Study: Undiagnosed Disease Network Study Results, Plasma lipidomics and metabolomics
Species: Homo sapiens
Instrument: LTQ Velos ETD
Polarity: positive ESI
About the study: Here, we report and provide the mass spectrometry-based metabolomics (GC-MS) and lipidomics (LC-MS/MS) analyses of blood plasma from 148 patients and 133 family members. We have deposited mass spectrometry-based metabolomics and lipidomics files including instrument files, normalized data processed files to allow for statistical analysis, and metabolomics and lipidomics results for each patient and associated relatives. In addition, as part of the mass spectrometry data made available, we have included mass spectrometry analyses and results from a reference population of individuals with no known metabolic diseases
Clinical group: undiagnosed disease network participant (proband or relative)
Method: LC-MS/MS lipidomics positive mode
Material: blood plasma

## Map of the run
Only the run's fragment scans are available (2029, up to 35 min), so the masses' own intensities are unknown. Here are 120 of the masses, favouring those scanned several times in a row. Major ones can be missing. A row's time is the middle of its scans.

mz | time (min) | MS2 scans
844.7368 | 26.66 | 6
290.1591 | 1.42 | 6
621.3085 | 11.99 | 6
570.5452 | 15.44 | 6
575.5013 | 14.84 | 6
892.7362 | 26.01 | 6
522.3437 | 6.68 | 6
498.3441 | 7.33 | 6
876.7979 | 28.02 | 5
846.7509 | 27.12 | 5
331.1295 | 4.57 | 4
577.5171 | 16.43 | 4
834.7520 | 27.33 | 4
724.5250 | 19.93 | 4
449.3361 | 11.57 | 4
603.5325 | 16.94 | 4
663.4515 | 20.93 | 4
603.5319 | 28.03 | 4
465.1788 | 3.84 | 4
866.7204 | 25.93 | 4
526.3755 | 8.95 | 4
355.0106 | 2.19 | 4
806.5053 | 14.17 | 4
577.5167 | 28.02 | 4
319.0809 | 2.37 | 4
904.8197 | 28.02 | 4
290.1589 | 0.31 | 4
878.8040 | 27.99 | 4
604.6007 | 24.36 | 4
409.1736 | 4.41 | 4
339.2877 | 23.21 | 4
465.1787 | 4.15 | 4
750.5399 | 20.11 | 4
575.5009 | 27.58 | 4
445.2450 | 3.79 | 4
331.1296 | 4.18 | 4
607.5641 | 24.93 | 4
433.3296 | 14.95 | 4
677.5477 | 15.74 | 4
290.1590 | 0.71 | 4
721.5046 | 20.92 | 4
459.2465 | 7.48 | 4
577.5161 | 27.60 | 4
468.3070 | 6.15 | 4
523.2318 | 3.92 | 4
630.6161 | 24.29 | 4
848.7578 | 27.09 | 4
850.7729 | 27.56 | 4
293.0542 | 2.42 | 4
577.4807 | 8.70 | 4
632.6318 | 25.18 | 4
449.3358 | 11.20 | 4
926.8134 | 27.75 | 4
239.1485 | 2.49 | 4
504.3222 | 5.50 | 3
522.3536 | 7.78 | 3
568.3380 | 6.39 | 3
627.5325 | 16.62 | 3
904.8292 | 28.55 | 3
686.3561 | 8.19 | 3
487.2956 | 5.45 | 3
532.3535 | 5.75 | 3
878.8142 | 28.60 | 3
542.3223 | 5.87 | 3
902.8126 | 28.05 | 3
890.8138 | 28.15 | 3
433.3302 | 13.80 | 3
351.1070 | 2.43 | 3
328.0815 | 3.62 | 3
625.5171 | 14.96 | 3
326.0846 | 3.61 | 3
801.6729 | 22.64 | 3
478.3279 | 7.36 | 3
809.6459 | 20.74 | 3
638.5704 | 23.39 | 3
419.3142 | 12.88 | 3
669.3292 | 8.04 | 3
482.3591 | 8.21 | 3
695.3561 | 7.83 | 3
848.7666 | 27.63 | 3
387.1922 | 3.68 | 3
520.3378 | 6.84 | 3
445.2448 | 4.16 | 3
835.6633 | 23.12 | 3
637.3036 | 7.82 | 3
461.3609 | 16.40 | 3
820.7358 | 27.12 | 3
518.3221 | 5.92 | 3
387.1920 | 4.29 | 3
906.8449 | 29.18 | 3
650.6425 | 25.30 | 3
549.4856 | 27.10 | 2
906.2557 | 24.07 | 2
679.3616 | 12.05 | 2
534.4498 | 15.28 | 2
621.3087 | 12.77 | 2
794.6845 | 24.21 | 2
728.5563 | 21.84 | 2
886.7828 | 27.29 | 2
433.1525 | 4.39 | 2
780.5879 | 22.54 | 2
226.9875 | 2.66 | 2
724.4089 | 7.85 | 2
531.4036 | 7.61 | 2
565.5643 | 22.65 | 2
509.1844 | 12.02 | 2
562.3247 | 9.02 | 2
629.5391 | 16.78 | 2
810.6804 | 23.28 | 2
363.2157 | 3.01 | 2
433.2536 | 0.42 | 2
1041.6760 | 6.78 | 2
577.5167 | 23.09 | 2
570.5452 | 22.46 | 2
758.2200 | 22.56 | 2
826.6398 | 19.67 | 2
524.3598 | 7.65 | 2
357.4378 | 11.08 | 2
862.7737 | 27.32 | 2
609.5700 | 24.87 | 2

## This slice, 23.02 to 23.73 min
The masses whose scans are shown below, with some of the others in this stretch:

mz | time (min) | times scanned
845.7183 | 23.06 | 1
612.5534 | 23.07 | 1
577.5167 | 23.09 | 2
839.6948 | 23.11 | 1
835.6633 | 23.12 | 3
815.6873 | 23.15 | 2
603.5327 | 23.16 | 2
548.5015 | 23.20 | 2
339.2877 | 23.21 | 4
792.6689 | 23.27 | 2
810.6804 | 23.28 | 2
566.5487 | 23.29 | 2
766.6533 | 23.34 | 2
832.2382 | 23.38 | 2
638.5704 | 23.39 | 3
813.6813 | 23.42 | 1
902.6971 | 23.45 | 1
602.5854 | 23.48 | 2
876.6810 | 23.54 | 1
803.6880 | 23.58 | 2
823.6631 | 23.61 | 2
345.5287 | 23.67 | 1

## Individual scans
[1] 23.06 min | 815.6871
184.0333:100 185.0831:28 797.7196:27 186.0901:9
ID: Best ion formula, uncertain: C47H94N2O6P+. The selected precursor is its M+2 isotope peak.

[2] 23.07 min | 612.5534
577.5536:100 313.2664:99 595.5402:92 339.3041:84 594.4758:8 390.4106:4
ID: Best ion formula, uncertain: C37H74NO5+. Much of the strong signal is not assigned to this ion.

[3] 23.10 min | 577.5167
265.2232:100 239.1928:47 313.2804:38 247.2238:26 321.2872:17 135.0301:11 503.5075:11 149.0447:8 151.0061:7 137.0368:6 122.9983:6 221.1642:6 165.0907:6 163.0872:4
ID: The ion is C37H69O4+. This scan alone may not settle the call. Much of the strong signal is not assigned to this ion.

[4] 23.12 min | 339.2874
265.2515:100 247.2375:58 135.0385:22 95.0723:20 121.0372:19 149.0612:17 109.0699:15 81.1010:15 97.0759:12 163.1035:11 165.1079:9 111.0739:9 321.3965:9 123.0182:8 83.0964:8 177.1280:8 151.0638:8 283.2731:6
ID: The ion is C21H39O3+. This scan alone may not settle the call. Much of the strong signal is not assigned to this ion.

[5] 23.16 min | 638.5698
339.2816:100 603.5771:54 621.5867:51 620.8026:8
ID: Best ion formula, uncertain: C39H76NO5+. This scan alone may not settle the call. Much of the strong signal is not assigned to this ion.

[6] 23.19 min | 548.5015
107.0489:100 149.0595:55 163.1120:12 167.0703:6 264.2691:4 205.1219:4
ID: Likely Irganox 1076, CCCCCCCCCCCCCCCCCCOC(=O)CCc1cc(C(C)(C)C)c(O)c(C(C)(C)C)c1 or a close isomer (C35H62O3, [M+NH4]+). Likely class: Fatty Acyls.
Annotated peaks:
- 264.2691 C18H34N+
- 205.1219 C13H17O2+
- 167.0703 C9H11O3+
- 163.1120 C11H15O+
- 149.0595 C9H9O2+
- 107.0489 C7H7O+

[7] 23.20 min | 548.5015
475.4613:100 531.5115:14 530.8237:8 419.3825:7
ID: The ion is C35H66NO3+. This scan alone may not settle the call. Much of the strong signal is not assigned to this ion.

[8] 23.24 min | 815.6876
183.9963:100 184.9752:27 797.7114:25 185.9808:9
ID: Best ion formula, uncertain: C47H94N2O6P+. The selected precursor is its M+2 isotope peak.

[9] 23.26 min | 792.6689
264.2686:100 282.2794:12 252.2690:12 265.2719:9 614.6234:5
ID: Likely the lipid HexCer 42:2;O2 (C48H91NO8, [M+H-H2O]+).
Annotated peaks:
- 614.6234 C42H80NO+
- 282.2794 C18H36NO+
- 264.2686 C18H34N+
- 252.2690 C17H34N+

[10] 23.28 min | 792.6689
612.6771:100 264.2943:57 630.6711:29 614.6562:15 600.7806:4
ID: The ion is C48H90NO7+. This scan alone may not settle the call.

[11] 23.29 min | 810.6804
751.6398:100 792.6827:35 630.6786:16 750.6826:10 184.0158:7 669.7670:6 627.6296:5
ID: Best ion formula, uncertain: C48H92NO8+. This scan alone may not settle the call.

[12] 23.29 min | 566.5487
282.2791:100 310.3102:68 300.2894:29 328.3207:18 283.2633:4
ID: Likely formula C36H71NO3 ([M+H]+, ion C36H72NO3+).
Annotated peaks:
- 328.3207 C20H42NO2+
- 310.3102 C20H40NO+
- 300.2894 C18H38NO2+
- 283.2633 C18H35O2+
- 282.2791 C18H36NO+
Possible structures for C36H71NO3 [M+H]+ (probability):
- N-hexadecanoyl-N-(2-hydroxyethyl)octadecanamide, CCCCCCCCCCCCCCCCCC(=O)N(CCO)C(=O)CCCCCCCCCCCCCCC (0.06)
- CCCCCCCCCCCCCCCCCC(=O)NCCOC(=O)CCCCCCCCCCCCCCC (in silico) (0.03)
- CCCCCCCCCCCCCCCCCC(=O)OCCNC(=O)CCCCCCCCCCCCCCC (in silico) (0.03)
- other (0.88)

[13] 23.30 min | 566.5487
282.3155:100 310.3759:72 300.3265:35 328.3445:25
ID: Likely formula C36H71NO3 ([M+H]+, ion C36H72NO3+).
Annotated peaks:
- 300.3265 C19H42NO+
- 282.3155 C19H40N+
Possible structures for C36H71NO3 [M+H]+ (probability):
- CCCCCCCCCCCCCCCCCCC(NC(=O)CCCCCCCCCCCCCCC)C(=O)O (in silico) (0.13)
- other (0.87)

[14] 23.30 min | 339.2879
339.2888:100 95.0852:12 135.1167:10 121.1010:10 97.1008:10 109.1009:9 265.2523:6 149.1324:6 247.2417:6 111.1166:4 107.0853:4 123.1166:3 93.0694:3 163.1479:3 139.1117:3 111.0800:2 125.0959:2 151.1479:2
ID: MG 18:1, C21H40O4, [M+H-H2O]+ (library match).
Annotated peaks:
- 339.2888 C21H39O3+ (precursor)
- 265.2523 C18H33O+ (C3H6O2 lost)
- 247.2417 C18H31+ (C3H8O3 lost)
- 163.1479 C12H19+
- 151.1479 C11H19+
- 149.1324 C11H17+
- 139.1117 C9H15O+
- 135.1167 C10H15+
- 125.0959 C8H13O+
- 123.1166 C9H15+
- 121.1010 C9H13+
- 111.1166 C8H15+
- 111.0800 C7H11O+
- 109.1009 C8H13+
- 107.0853 C8H11+
- 97.1008 C7H13+
- 95.0852 C7H11+
- 93.0694 C7H9+

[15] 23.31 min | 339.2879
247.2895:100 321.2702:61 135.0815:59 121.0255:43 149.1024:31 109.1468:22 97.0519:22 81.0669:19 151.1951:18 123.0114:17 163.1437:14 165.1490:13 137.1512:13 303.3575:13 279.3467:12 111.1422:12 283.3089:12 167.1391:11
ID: The ion is C21H39O3+. This scan alone may not settle the call. Much of the strong signal is not assigned to this ion.

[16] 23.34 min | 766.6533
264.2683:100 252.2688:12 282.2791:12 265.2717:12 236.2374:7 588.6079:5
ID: Likely formula C46H89NO8 ([M+H-H2O]+, ion C46H88NO7+).
Annotated peaks:
- 588.6079 C40H78NO+
- 282.2791 C18H36NO+
- 264.2683 C18H34N+
- 252.2688 C17H34N+
- 236.2374 C16H30N+

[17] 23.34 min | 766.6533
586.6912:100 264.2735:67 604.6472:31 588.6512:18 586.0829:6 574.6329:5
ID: Best ion formula, uncertain: C46H88NO7+. Much of the strong signal is not assigned to this ion.

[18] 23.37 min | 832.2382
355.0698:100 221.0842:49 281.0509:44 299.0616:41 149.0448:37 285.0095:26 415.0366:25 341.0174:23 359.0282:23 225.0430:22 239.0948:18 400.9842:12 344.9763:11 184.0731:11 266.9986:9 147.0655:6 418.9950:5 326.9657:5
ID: Small ions: 149.0448 C5H9O5+, 147.0655 C6H11O4+.

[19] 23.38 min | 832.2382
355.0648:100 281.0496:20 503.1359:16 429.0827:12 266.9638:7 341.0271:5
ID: Likely siloxane background ion. This scan alone may not settle the call.

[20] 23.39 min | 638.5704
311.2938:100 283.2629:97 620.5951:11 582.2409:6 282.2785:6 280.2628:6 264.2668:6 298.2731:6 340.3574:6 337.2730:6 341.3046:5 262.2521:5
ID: Likely formula C39H72O5 ([M+NH4]+, ion C39H76NO5+).
Annotated peaks:
- 341.3046 C21H41O3+
- 340.3574 C22H46NO+
- 337.2730 C21H37O3+
- 311.2938 C20H39O2+
- 298.2731 C18H36NO2+
- 283.2629 C18H35O2+
- 282.2785 C18H36NO+
- 280.2628 C18H34NO+
- 262.2521 C18H32N+

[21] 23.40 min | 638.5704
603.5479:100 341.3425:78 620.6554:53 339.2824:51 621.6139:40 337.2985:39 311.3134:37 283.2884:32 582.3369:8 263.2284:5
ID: Best ion formula, uncertain: C39H76NO5+. Much of the strong signal is not assigned to this ion.

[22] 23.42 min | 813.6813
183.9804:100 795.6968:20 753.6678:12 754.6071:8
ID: Best ion formula, uncertain: C47H94N2O6P+. This scan alone may not settle the call.

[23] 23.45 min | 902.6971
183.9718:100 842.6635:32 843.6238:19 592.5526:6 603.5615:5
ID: Best ion formula, uncertain: C54H97NO7P+. This scan alone may not settle the call. Much of the strong signal is not assigned to this ion.

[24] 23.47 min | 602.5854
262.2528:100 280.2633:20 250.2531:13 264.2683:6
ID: A weak lead: Cer 40:2;O2, C40H77NO3, [M+H-H2O]+.
Annotated peaks:
- 280.2633 C18H34NO+
- 264.2683 C18H34N+
- 262.2528 C18H32N+
- 250.2531 C17H32N+

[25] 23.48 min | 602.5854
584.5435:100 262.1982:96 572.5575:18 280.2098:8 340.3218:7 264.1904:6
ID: The ion is C40H76NO2+. This scan alone may not settle the call. Much of the strong signal is not assigned to this ion.

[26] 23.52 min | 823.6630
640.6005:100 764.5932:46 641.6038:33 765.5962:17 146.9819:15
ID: Likely formula C46H93N2O6P ([M+Na]+, ion C46H93N2NaO6P+). Likely class: Sphingolipids.
Annotated peaks:
- 764.5932 C43H84NNaO6P+ (C3H9N lost)
- 146.9819 C2H5NaO4P+

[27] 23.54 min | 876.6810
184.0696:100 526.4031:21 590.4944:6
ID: Best ion formula, uncertain: C52H95NO7P+.

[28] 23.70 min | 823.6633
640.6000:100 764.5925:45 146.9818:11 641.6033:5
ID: Likely formula C46H93N2O6P ([M+Na]+, ion C46H93N2NaO6P+).
Annotated peaks:
- 764.5925 C43H84NNaO6P+ (C3H9N lost)
- 146.9818 C2H5NaO4P+

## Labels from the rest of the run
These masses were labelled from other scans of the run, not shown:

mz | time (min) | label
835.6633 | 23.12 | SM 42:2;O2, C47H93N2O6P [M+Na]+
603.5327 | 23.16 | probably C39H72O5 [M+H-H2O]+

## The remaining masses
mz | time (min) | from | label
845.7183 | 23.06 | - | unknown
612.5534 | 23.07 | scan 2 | tentatively C37H74NO5+ (the spectrum may be mixed)
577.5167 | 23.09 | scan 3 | probably C37H69O4+ (the spectrum may be mixed)
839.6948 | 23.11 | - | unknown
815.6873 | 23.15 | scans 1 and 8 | perhaps an isotope peak of C47H94N2O6P+
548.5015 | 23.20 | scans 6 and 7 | likely Irganox 1076 or an isomer, C35H62O3 [M+NH4]+, usually a lab contaminant
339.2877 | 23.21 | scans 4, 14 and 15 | putatively MG 18:1, C21H40O4 [M+H-H2O]+
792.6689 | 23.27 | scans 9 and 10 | likely HexCer 42:2;O2, C48H91NO8 [M+H-H2O]+
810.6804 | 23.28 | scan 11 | tentatively C48H92NO8+
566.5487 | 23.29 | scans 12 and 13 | probably C36H71NO3 [M+H]+
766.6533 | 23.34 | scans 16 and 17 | probably C46H89NO8 [M+H-H2O]+
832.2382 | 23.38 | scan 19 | probably a siloxane background ion
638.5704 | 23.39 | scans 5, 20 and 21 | probably C39H72O5 [M+NH4]+
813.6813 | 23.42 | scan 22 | tentatively C47H94N2O6P+
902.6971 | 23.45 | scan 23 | tentatively C54H97NO7P+ (the spectrum may be mixed)
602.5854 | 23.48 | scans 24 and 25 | tentatively Cer 40:2;O2, C40H77NO3 [M+H-H2O]+
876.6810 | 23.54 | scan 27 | tentatively C52H95NO7P+
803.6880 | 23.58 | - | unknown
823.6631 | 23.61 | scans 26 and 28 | probably C46H93N2O6P [M+Na]+
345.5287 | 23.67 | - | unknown